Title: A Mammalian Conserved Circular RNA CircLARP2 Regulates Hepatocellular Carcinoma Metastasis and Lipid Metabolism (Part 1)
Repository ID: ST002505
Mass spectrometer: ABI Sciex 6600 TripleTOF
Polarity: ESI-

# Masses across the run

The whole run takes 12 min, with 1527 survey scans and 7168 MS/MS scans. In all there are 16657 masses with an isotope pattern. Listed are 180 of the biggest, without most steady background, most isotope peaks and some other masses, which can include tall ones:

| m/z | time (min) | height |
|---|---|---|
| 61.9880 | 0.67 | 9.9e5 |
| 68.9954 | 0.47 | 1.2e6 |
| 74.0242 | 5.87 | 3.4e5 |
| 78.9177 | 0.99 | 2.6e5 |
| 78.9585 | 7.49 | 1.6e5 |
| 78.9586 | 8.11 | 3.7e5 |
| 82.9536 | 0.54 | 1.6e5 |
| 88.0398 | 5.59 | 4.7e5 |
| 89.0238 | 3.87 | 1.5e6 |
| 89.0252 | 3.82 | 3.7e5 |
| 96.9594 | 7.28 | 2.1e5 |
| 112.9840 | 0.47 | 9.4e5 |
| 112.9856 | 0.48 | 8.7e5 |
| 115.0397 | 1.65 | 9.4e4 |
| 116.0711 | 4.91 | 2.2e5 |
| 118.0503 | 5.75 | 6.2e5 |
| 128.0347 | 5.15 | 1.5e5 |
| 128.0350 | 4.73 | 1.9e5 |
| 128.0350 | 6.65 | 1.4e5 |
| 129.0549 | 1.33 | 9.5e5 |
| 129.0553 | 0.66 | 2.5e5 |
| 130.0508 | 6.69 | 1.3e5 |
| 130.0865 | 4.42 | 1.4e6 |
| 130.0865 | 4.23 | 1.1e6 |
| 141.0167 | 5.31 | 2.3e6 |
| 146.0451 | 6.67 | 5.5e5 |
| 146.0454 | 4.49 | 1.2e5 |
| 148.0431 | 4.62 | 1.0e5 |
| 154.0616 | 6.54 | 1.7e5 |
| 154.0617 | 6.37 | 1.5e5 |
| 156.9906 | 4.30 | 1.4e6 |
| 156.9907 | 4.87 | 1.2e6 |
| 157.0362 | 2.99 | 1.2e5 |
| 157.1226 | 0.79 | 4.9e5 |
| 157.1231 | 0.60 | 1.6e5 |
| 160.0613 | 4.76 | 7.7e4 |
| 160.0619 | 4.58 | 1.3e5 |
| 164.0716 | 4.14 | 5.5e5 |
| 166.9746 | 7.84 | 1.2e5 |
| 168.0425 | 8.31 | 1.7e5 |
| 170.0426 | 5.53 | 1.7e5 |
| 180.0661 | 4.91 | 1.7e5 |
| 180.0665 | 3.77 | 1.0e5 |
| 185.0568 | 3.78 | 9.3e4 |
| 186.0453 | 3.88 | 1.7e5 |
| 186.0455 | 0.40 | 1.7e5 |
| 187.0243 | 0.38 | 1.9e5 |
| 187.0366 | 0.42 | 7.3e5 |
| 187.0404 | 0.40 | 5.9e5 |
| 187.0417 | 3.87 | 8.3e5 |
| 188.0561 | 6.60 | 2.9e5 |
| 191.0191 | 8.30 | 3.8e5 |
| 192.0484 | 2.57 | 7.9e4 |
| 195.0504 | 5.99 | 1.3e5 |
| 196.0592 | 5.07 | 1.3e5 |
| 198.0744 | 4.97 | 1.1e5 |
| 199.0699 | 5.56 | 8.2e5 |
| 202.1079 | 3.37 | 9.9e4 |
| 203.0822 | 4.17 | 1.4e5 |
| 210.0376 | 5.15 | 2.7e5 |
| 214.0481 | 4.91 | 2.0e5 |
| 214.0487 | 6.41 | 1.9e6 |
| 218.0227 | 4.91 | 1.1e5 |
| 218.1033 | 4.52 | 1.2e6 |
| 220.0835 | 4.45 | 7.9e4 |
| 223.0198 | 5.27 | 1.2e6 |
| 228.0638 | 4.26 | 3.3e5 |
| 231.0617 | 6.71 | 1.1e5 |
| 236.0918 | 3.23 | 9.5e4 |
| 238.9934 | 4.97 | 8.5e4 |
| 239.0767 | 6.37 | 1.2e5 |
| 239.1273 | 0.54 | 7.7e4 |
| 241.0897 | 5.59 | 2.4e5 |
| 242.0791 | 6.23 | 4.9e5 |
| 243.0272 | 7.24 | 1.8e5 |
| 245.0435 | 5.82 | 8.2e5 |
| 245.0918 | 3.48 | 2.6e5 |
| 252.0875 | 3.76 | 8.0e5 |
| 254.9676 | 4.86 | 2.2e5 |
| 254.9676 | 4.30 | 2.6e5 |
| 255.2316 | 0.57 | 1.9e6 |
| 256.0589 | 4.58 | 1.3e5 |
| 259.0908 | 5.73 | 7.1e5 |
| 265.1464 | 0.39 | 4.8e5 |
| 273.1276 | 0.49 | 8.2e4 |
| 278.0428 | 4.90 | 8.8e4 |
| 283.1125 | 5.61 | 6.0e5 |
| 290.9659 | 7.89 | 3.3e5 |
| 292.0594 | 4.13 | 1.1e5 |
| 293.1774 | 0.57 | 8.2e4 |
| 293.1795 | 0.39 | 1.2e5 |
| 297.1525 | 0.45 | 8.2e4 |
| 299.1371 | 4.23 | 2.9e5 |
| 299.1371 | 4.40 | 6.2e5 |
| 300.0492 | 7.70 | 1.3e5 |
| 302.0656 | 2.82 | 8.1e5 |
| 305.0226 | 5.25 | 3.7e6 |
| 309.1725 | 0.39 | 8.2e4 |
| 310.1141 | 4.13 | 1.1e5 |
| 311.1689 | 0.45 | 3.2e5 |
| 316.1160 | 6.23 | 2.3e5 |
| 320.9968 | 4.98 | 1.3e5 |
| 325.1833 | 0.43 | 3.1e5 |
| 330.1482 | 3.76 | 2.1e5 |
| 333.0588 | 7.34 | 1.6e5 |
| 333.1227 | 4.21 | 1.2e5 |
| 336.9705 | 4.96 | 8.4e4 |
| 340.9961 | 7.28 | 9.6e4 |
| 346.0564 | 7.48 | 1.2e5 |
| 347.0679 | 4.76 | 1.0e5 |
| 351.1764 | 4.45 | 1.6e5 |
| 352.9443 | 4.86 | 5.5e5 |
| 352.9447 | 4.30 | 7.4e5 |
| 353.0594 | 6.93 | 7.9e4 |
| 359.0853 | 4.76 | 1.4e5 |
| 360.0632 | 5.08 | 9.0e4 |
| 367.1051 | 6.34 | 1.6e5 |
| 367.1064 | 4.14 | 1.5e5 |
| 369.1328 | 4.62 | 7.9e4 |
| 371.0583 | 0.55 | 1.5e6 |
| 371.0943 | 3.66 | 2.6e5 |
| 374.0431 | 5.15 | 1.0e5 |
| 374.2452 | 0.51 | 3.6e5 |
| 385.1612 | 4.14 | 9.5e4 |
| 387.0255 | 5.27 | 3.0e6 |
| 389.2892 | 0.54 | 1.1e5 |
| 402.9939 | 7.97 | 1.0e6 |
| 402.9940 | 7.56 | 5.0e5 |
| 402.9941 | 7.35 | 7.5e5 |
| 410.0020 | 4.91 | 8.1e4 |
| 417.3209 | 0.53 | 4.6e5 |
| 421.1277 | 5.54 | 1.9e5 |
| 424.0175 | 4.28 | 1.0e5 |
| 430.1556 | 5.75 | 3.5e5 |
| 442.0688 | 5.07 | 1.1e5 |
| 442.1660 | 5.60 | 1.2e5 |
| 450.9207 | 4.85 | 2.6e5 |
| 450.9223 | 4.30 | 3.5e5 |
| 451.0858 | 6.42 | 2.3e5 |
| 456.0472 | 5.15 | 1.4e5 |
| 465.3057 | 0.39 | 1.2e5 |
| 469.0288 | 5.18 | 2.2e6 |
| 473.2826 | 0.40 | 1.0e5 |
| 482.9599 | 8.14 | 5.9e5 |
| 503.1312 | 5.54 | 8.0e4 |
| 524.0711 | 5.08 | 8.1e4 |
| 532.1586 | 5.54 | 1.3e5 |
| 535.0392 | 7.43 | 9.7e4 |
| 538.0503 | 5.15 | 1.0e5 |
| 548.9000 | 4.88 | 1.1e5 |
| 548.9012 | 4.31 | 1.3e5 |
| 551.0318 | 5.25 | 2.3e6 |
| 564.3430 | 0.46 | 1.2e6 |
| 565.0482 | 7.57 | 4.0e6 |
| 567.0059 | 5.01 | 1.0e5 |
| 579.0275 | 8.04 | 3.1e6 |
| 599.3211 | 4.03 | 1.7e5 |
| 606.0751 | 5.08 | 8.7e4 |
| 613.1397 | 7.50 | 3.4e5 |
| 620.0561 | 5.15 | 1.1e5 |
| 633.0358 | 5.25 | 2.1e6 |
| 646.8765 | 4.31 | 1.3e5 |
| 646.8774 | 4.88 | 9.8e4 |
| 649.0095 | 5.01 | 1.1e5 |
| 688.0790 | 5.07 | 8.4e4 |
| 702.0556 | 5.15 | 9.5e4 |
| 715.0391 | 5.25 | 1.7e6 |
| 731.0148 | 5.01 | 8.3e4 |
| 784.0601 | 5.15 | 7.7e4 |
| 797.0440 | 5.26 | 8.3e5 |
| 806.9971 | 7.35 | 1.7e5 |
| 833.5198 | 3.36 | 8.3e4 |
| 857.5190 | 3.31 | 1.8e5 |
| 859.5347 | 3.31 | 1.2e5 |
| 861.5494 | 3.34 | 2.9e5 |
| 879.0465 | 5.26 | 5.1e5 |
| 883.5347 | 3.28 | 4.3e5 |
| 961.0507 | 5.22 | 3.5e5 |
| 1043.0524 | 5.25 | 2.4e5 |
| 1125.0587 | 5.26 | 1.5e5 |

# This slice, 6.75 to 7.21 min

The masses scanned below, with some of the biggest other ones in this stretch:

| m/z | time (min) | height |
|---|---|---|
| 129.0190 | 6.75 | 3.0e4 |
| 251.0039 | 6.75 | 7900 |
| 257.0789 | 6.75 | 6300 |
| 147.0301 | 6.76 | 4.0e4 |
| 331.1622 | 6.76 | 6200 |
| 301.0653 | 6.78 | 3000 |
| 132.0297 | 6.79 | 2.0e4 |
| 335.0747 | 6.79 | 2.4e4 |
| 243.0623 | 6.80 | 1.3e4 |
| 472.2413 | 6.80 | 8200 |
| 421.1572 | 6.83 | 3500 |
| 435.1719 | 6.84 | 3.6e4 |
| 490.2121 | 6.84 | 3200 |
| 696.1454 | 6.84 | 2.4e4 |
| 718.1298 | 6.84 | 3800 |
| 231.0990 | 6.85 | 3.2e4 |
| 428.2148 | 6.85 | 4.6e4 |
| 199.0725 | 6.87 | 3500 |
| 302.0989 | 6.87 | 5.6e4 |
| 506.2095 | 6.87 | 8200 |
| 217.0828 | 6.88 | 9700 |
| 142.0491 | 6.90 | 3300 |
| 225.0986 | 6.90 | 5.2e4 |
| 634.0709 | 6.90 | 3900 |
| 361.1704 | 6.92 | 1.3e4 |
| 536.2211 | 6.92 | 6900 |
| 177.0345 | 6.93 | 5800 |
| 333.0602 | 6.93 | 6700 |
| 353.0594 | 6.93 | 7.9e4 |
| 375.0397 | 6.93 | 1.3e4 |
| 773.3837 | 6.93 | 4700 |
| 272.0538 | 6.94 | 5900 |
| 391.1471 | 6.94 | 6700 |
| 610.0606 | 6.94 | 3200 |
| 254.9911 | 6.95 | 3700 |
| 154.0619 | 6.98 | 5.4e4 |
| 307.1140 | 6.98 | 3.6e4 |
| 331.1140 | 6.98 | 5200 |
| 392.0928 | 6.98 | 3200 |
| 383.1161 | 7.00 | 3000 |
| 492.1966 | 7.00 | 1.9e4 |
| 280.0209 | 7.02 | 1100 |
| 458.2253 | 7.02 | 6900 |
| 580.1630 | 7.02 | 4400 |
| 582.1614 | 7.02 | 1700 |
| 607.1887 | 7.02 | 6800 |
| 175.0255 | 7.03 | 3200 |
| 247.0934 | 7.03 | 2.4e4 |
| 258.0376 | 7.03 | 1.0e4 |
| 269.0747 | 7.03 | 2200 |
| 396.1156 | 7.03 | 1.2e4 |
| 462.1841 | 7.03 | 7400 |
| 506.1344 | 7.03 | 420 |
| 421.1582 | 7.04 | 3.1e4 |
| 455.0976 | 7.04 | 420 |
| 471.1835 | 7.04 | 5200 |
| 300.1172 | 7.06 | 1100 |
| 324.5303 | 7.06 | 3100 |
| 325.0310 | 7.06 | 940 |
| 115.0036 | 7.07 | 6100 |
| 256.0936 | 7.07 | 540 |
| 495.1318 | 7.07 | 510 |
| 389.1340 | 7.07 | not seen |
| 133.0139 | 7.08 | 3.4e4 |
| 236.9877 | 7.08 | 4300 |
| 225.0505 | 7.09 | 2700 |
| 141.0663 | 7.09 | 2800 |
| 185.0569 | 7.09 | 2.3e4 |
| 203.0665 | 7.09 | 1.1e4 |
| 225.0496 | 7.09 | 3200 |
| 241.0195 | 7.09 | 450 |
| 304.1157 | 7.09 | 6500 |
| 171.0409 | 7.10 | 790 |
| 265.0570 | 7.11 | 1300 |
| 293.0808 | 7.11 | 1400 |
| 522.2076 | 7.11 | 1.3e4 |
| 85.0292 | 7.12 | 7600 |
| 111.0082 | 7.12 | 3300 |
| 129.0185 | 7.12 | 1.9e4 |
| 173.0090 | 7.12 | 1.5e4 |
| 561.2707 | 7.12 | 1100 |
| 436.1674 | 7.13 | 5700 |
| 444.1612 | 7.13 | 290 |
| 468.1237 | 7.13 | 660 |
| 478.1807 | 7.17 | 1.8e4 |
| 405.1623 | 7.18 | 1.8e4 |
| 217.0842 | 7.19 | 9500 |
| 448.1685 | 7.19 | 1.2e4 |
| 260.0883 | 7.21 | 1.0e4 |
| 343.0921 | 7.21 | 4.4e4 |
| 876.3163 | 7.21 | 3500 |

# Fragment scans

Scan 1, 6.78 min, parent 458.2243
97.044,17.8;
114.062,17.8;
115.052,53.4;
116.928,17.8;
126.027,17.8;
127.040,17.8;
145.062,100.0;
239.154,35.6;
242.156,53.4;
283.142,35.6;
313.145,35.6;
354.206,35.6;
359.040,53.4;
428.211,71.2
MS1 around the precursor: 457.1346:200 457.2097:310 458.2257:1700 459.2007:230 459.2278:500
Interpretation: Losses from the precursor: CH2O to 428.211. No formula scored well. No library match.

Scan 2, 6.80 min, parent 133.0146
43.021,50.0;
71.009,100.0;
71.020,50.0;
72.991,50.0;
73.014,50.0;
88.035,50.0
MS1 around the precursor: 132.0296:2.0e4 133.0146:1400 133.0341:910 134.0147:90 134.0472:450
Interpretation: Composition C4H5O5-; not identified further. Some main peaks are unassigned, so the spectrum may be mixed. The spectrum may be mixed.

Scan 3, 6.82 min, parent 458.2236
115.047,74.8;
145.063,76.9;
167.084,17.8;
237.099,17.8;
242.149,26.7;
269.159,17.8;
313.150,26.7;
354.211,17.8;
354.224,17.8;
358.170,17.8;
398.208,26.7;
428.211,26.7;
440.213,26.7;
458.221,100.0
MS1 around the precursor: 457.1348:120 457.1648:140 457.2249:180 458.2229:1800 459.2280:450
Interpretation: Losses from the precursor: H2O to 440.213, CH2O to 428.211. No formula scored well. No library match.

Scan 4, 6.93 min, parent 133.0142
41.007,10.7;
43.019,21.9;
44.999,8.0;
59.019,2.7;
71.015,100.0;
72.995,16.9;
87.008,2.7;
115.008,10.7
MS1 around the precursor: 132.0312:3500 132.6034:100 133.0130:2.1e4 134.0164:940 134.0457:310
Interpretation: Malic acid, C4H6O5, [M-H]-, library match (level 2). SMILES O=C(O)CC(O)C(=O)O.
Assigned peaks: 43.019 C2H3O- | 44.999 CHO2- | 87.008 C3H3O3-

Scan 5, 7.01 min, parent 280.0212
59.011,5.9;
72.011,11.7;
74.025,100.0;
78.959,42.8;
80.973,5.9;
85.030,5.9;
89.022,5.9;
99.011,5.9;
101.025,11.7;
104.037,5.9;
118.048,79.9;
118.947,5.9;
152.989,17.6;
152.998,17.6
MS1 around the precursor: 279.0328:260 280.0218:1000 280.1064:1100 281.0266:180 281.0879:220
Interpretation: [M+Na-2H]- of C6H14NO8P; best candidate, uncertain: glycero-3-phosphoserine, NC(COP(=O)(O)OCC(O)CO)C(=O)O. Another ion of the same compound would help confirm this. The spectrum may be mixed.
Assigned peaks: 74.025 C2H4NO2- | 78.959 O3P- | 80.973 H2O3P- | 85.030 C4H5O2- | 101.025 C4H5O3-

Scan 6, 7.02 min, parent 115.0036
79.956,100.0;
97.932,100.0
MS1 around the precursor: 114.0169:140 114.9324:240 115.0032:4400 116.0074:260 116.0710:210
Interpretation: Composition C4H3O4-; not identified further. Another ion of the same compound would help confirm this. Some main peaks are unassigned, so the spectrum may be mixed.

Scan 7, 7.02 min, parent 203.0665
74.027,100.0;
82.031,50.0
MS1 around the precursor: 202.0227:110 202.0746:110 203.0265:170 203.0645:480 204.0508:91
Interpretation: Composition C7H11N2O5-; not identified further. A better scan would help confirm this. Some main peaks are unassigned, so the spectrum may be mixed. The spectrum may be mixed.

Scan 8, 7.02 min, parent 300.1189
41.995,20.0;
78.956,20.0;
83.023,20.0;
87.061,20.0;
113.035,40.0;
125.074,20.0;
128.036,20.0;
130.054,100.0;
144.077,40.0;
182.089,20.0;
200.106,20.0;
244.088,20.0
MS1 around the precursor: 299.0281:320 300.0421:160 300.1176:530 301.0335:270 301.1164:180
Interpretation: By mass alone: 144.077 C5H10N3O2-, 113.035 C4H5N2O2-. No formula scored well. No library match.

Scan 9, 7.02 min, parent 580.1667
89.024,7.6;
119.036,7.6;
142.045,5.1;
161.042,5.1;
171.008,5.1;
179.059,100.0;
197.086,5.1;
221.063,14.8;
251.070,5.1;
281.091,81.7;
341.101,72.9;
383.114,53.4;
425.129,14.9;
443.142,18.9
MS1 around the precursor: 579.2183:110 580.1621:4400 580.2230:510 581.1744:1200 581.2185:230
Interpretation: C20H35ClNO16-; most likely C20H35NO16 as [M+Cl]-. No structure assigned. A better scan would help confirm this.
Candidates for C20H35NO16 [M+Cl]-, with the chance of each: alpha-Man-(1->3)-Man-(1->4)-GlcNAc, CC(=O)NC1C(O)OC(CO)C(OC2OC(CO)C(O)C(OC3OC(CO)C(O)C(O)C3O)C2O)C1O (0.09) | CC(=O)NC1C(O)OC(CO)C(OC2OC(C(O)CO)C(O)C2OC2OC(CO)C(O)C(O)C2O)C1O (0.04) | CC(=O)NC1C(O)OC(CO)C(OC2OC(CO)C(O)C(O)C2OC2OC(CO)C(O)C(O)C2O)C1O (0.03) | other (0.84)
Assigned peaks: 89.024 C3H5O3- | 119.036 C4H7O4- | 341.101 C13H22ClO8- | 425.129 C16H25O13- | 443.142 C16H27O14-

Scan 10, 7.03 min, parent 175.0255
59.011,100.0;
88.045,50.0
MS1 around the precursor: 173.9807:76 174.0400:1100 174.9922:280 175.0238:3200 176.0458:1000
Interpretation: Best ion formula, uncertain: C6H7O6-. A better scan would help confirm this. Some main peaks are unassigned, so the spectrum may be mixed.

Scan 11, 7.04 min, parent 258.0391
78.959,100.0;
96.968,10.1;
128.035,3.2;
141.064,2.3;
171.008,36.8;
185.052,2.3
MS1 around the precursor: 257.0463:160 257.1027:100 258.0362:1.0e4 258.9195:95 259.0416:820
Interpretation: Appears at about the same time as scan 5, and the two masses fit one molecule, C6H14NO8P, as [M+Na-2H]- there and [M-H]- here. [M-H]- of C6H14NO8P; best candidate, uncertain: glycero-3-phosphoserine, NC(COP(=O)(O)OCC(O)CO)C(=O)O.
Candidates for C6H14NO8P [M-H]-, with the chance of each: glycero-3-phosphoserine, NC(COP(=O)(O)OCC(O)CO)C(=O)O (0.64) | NC(COP(=O)(O)OC(CO)CO)C(=O)O (0.05) | other (0.31)
Assigned peaks: 78.959 O3P-

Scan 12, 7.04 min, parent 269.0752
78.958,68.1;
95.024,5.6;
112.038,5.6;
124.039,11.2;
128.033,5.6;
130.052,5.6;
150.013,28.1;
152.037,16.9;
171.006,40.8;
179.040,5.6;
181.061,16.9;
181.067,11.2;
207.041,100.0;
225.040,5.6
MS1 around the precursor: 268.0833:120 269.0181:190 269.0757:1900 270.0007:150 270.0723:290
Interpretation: Composition C9H14N2NaO6-; not identified further. Another ion of the same compound would help confirm this.

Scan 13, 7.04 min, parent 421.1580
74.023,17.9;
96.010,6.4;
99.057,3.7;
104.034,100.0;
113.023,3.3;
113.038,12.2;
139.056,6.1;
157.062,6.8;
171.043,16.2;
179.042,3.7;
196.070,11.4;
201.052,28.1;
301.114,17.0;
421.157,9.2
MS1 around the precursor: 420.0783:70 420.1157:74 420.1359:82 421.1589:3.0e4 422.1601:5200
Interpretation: C15H25N4O10-; most likely C15H26N4O10 as [M-H]-. No structure assigned.
Assigned peaks: 96.010 C4H2NO2- | 139.056 C11H7- | 157.062 C6H9N2O3- | 201.052 C7H9N2O5- | 421.157 precursor

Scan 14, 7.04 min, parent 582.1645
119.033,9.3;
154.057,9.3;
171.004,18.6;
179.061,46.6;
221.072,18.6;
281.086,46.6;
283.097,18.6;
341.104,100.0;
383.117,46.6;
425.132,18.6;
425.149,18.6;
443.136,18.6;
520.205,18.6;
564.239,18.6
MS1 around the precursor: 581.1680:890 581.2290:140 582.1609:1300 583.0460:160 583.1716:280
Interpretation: Best ion formula, uncertain: C20H35ClNO16-. What was isolated is the M+2 isotope of that ion.

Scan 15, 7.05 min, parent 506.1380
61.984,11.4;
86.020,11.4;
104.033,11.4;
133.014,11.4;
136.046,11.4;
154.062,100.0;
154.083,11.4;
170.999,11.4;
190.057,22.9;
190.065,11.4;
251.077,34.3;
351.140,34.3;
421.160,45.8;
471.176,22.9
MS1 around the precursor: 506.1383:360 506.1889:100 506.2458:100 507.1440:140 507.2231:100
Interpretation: Tentative formulas, best first: C24H23F3N3O4S- 0.42. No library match. The spectrum may be mixed.

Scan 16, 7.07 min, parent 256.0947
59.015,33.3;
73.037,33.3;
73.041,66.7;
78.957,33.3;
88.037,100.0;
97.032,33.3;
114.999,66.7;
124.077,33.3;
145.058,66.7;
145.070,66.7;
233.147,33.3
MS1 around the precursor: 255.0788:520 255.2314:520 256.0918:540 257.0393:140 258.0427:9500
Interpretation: Best ion formula, uncertain: C10H14N3O5-. Another ion of the same compound would help confirm this.

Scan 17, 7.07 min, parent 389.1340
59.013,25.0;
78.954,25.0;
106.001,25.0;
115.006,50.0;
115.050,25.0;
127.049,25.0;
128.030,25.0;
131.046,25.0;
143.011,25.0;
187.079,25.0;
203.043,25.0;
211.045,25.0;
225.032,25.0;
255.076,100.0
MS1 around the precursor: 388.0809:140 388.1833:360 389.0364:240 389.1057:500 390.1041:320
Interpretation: By mass alone: 115.050 C4H7N2O2-, 59.013 C2H3O2-. No formula scored well. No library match.

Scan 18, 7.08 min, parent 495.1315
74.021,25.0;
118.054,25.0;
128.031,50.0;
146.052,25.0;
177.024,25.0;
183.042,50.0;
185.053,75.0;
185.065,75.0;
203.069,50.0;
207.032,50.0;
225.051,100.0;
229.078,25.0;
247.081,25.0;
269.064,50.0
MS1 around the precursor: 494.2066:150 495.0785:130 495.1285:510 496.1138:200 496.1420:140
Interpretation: No formula scored well. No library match.

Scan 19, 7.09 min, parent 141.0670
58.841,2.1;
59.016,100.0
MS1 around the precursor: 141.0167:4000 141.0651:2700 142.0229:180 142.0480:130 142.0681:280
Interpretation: Best ion formula, uncertain: C6H9N2O2-. May be an in-source fragment. Some main peaks are unassigned, so the spectrum may be mixed. The spectrum may be mixed.

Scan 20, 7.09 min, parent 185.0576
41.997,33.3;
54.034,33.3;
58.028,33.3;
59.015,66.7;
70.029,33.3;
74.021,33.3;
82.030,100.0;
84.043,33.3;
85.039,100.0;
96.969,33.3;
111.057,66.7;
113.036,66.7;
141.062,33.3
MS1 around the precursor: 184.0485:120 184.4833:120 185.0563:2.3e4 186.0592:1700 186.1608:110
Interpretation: C7H9N2O4-; most likely C7H12N2O5 as [M-H-H2O]-. No structure assigned. Another ion of the same compound would help confirm this.
Assigned peaks: 41.997 CNO- | 54.034 C3H4N- | 59.015 C2H3O2- | 70.029 C3H4NO- | 82.030 C4H4NO- | 111.057 C5H7N2O- | 113.036 C4H5N2O2-

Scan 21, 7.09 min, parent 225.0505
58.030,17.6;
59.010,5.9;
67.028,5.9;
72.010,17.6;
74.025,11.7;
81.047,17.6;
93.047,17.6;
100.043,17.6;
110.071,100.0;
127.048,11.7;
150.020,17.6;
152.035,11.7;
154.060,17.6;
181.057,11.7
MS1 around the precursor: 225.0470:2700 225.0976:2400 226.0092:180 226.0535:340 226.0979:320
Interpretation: Best ion formula, uncertain: C7H10N2NaO5-. Another ion of the same compound would help confirm this.

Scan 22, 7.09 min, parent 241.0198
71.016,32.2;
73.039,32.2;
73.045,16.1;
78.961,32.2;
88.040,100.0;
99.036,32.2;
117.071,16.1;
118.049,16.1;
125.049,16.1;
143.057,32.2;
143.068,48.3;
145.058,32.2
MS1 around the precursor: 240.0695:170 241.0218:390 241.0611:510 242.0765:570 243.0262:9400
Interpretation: By mass alone: 117.071 C9H9-. No formula scored well. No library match. The spectrum may be mixed.

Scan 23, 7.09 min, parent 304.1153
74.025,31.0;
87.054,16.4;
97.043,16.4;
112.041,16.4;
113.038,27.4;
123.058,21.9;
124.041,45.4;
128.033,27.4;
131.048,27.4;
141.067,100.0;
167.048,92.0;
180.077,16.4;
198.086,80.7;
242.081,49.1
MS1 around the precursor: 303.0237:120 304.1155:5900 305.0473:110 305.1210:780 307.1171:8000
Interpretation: C11H18N3O7-; most likely C11H19N3O7 as [M-H]-. No structure assigned.
Assigned peaks: 74.025 C2H4NO2- | 112.041 C5H6NO2- | 124.041 C6H6NO2- | 141.067 C6H9N2O2- | 180.077 C8H10N3O2-

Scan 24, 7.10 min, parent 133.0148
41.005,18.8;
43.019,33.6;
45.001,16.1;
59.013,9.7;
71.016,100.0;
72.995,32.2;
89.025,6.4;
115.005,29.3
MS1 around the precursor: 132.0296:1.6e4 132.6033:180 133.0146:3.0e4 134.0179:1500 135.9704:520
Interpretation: [M-H]- of Malic acid (C4H6O5); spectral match. O=C(O)CC(O)C(=O)O.
Assigned peaks: 43.019 C2H3O- | 59.013 C2H3O2- acetate or sugar cross-ring ion | 89.025 C3H5O3- | 115.005 C4H3O4-

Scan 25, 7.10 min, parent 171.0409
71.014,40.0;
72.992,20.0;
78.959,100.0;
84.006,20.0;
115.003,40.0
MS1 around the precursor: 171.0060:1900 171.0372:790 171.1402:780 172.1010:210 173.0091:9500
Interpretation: Best ion formula, uncertain: C6H7N2O4-. Some main peaks are unassigned, so the spectrum may be mixed.

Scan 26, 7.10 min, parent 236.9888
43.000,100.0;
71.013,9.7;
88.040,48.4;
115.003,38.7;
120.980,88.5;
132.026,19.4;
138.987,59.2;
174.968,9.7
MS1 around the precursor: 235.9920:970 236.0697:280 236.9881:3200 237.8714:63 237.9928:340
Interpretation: By mass alone: 71.013 C3H3O2-. No formula scored well. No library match.

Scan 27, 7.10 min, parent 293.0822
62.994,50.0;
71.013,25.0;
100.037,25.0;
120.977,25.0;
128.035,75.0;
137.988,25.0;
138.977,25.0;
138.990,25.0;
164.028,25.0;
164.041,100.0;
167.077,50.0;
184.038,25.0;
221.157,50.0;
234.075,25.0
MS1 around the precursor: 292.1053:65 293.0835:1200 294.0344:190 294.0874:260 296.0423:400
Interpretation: Best ion formula, uncertain: C10H17N2O6S-. A better scan would help confirm this.
Candidates for C10H18N2O6S [M-H]-, with the chance of each: gamma-Glutamyl-methionine sulfoxide, C[S+]([O-])CCC(NC(=O)CCC(N)C(=O)O)C(=O)O (0.17) | other (0.83)
Assigned peaks: 71.013 C3H3O2- | 128.035 C5H6NO3-

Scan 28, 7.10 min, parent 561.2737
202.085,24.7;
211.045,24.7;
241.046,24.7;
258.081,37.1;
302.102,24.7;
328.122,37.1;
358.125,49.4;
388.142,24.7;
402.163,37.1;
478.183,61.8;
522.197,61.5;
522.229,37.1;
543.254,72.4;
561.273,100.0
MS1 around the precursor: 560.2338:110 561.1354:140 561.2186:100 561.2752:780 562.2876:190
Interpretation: No formula scored well. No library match.

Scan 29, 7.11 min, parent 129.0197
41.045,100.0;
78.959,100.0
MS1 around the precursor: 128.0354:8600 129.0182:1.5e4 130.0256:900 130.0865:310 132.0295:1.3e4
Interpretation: Composition C5H5O4-; not identified further. A better scan would help confirm this. Some main peaks are unassigned, so the spectrum may be mixed.

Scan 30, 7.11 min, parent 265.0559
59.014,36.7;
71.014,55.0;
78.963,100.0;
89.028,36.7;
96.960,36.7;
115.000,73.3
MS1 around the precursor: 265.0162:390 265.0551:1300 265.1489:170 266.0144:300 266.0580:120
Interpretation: C9H13O9-; most likely C9H14O9 as [M-H]-. No structure assigned. Some main peaks are unassigned, so the spectrum may be mixed.

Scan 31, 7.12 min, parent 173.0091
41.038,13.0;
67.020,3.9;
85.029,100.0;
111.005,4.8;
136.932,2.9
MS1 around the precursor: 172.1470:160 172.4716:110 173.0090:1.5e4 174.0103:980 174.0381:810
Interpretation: Likely Aconitic acid, O=C(O)C=C(CC(=O)O)C(=O)O (C6H6O6, [M-H]-).
Candidates for C6H6O6 [M-H]-, with the chance of each: Aconitic acid, O=C(O)C=C(CC(=O)O)C(=O)O (0.80) | 3,4-dihydroxyhexa-2,4-dienedioic acid, O=C(O)C=C(O)C(O)=CC(=O)O (0.03) | other (0.17)
Assigned peaks: 41.038 C3H5- | 85.029 C4H5O2-

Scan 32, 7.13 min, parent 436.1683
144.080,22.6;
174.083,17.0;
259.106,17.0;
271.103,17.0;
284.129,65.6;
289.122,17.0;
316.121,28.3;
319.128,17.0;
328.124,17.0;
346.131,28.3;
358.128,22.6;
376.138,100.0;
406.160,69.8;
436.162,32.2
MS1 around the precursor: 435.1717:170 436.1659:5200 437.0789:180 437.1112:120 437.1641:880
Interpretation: No formula scored well. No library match.

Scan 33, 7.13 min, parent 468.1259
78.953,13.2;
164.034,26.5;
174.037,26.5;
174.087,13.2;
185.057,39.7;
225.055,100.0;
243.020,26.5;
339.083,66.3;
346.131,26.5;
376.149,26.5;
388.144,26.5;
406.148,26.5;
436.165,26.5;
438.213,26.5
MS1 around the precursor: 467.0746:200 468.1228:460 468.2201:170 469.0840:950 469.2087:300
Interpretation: Losses from the precursor: C5H7NO3 to 339.083. By mass alone: 174.087 C6H12N3O3-. No formula scored well. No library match.

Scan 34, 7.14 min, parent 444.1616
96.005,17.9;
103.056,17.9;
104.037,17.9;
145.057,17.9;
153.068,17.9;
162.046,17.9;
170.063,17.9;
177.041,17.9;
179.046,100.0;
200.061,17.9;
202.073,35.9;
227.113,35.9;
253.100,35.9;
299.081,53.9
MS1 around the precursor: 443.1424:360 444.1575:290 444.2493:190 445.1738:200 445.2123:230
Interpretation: By mass alone: 103.056 C8H7-. Tentative formulas, best first: C22H26N3O5S- 0.28. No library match. The spectrum may be mixed.

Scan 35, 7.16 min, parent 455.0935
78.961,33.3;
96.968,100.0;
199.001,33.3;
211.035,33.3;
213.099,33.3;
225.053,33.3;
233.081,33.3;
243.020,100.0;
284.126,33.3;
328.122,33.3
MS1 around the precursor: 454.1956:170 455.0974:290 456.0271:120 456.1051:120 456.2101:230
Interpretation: Composition C17H20N4O9P-; not identified further. A better scan would help confirm this.
Assigned peaks: 211.035 C8H7N2O5-

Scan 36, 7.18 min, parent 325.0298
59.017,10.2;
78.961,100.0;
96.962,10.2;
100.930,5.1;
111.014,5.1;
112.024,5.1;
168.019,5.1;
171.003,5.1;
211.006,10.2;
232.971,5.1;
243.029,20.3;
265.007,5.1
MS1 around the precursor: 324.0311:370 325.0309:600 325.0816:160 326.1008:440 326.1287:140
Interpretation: Reads as inorganic or metal-containing ion.

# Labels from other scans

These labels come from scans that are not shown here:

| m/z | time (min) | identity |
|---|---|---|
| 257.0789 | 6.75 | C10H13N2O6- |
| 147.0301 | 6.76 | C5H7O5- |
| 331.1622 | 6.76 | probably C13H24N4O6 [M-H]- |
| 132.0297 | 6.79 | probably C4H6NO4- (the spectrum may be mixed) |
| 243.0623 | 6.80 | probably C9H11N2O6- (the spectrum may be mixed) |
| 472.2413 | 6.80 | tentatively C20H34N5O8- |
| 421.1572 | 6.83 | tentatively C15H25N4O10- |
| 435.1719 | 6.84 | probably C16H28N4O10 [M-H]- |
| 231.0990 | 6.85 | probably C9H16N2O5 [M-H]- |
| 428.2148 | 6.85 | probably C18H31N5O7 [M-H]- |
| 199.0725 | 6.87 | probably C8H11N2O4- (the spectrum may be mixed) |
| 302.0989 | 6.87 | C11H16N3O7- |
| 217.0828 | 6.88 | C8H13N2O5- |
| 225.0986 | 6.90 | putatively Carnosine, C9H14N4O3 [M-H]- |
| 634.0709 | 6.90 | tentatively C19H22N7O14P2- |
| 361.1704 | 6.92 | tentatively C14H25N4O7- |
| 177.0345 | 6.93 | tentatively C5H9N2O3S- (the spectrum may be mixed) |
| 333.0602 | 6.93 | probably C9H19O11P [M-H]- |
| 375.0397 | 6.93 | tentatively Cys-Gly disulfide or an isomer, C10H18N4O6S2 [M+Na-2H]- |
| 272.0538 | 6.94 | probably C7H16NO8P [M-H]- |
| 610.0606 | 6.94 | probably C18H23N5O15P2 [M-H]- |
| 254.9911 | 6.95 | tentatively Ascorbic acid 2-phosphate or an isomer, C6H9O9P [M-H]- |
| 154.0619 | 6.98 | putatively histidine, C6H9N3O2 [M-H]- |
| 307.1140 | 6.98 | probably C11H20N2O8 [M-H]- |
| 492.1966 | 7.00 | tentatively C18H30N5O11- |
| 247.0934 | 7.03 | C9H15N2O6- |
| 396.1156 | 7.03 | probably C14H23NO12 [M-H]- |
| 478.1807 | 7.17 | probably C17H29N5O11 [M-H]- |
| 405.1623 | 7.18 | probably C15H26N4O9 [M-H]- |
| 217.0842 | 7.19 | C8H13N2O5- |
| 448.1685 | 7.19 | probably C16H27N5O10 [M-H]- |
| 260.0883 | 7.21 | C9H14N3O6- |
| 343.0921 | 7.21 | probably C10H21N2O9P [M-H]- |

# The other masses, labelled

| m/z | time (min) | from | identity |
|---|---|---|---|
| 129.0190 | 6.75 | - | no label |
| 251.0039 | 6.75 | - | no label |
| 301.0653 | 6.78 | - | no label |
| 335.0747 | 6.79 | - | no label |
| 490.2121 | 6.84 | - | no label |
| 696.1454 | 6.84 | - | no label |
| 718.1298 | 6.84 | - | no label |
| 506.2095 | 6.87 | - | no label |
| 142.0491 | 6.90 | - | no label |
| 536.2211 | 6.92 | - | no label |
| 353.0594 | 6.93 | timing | probably [M-H]- of the molecule that gives 375.0397 (tentatively Cys-Gly disulfide or an isomer) |
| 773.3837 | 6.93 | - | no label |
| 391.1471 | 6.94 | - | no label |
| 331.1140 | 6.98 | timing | probably [2M+Na-2H]- of the molecule that gives 154.0619 (putatively histidine) |
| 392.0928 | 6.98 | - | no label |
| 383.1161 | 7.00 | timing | probably an in-source fragment of the molecule that gives 580.1630 (C20H35NO16) |
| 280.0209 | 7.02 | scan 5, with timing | probably [M+Na-2H]- of the molecule that gives 258.0376 (tentatively glycero-3-phosphoserine) |
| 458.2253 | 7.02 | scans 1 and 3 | no label |
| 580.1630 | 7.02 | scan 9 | probably C20H35NO16 [M+Cl]- |
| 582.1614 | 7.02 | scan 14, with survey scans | probably an isotope peak of 580.1630 |
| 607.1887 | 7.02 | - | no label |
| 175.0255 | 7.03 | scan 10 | tentatively C6H7O6- (the spectrum may be mixed) |
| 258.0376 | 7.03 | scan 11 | tentatively glycero-3-phosphoserine, C6H14NO8P [M-H]- |
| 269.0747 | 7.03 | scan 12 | probably C9H14N2NaO6- |
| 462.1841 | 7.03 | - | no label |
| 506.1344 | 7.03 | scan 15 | no label |
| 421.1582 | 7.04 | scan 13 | probably C15H26N4O10 [M-H]- |
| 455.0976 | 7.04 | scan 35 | probably C17H20N4O9P- |
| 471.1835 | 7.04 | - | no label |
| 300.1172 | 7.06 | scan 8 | no label |
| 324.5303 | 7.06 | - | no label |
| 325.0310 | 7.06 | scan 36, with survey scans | probably an isotope peak of 324.5303 |
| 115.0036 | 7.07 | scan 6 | probably C4H3O4- (the spectrum may be mixed) |
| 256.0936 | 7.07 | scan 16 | tentatively C10H14N3O5- |
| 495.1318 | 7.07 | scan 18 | no label |
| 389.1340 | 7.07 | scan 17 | no label |
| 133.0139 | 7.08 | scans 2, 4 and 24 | putatively Malic acid, C4H6O5 [M-H]- |
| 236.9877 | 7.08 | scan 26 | no label |
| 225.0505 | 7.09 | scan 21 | tentatively C7H10N2NaO5- |
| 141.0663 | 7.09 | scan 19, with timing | C6H9N2O2-, probably an in-source fragment of the molecule that gives 304.1157 (C11H19N3O7) |
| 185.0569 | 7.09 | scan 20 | probably C7H12N2O5 [M-H-H2O]- |
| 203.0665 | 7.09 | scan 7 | probably C7H11N2O5- (the spectrum may be mixed) |
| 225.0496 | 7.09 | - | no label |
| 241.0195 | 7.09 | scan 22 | no label |
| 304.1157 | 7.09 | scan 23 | probably C11H19N3O7 [M-H]- |
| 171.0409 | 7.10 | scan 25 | tentatively C6H7N2O4- (the spectrum may be mixed) |
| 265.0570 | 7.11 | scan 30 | probably C9H14O9 [M-H]- (the spectrum may be mixed) |
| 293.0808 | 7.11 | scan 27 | tentatively C10H17N2O6S- |
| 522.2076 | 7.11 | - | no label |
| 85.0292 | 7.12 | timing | probably an in-source fragment of the molecule that gives 173.0090 (likely Aconitic acid) |
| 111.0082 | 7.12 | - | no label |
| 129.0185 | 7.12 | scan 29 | probably C5H5O4- (the spectrum may be mixed) |
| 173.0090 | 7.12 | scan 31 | likely Aconitic acid, C6H6O6 [M-H]- |
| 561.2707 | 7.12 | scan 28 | no label |
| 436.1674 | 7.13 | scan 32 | no label |
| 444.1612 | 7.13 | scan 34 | no label |
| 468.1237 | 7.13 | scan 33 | no label |
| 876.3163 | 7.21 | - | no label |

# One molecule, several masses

- At 6.93 min, 2 masses probably come from one molecule, tentatively Cys-Gly disulfide or an isomer (C10H18N4O6S2): 375.0397 [M+Na-2H]- and 353.0594 [M-H]-.
- At 6.98 min, 2 masses probably come from one molecule, putatively histidine (C6H9N3O2): 154.0619 [M-H]- and 331.1140 [2M+Na-2H]-.
- At 7.02 min, 2 masses probably come from one molecule, C20H35NO16: 580.1630 [M+Cl]- and 383.1161 fragment.
- At 7.03 min, 2 masses probably come from one molecule, tentatively glycero-3-phosphoserine (C6H14NO8P): 258.0376 [M-H]- and 280.0209 [M+Na-2H]-.
- At 7.09 min, 2 masses probably come from one molecule, C11H19N3O7: 304.1157 [M-H]- and 141.0663 fragment.
- At 7.12 min, 2 masses probably come from one molecule, likely Aconitic acid (C6H6O6): 173.0090 [M-H]- and 85.0292 fragment.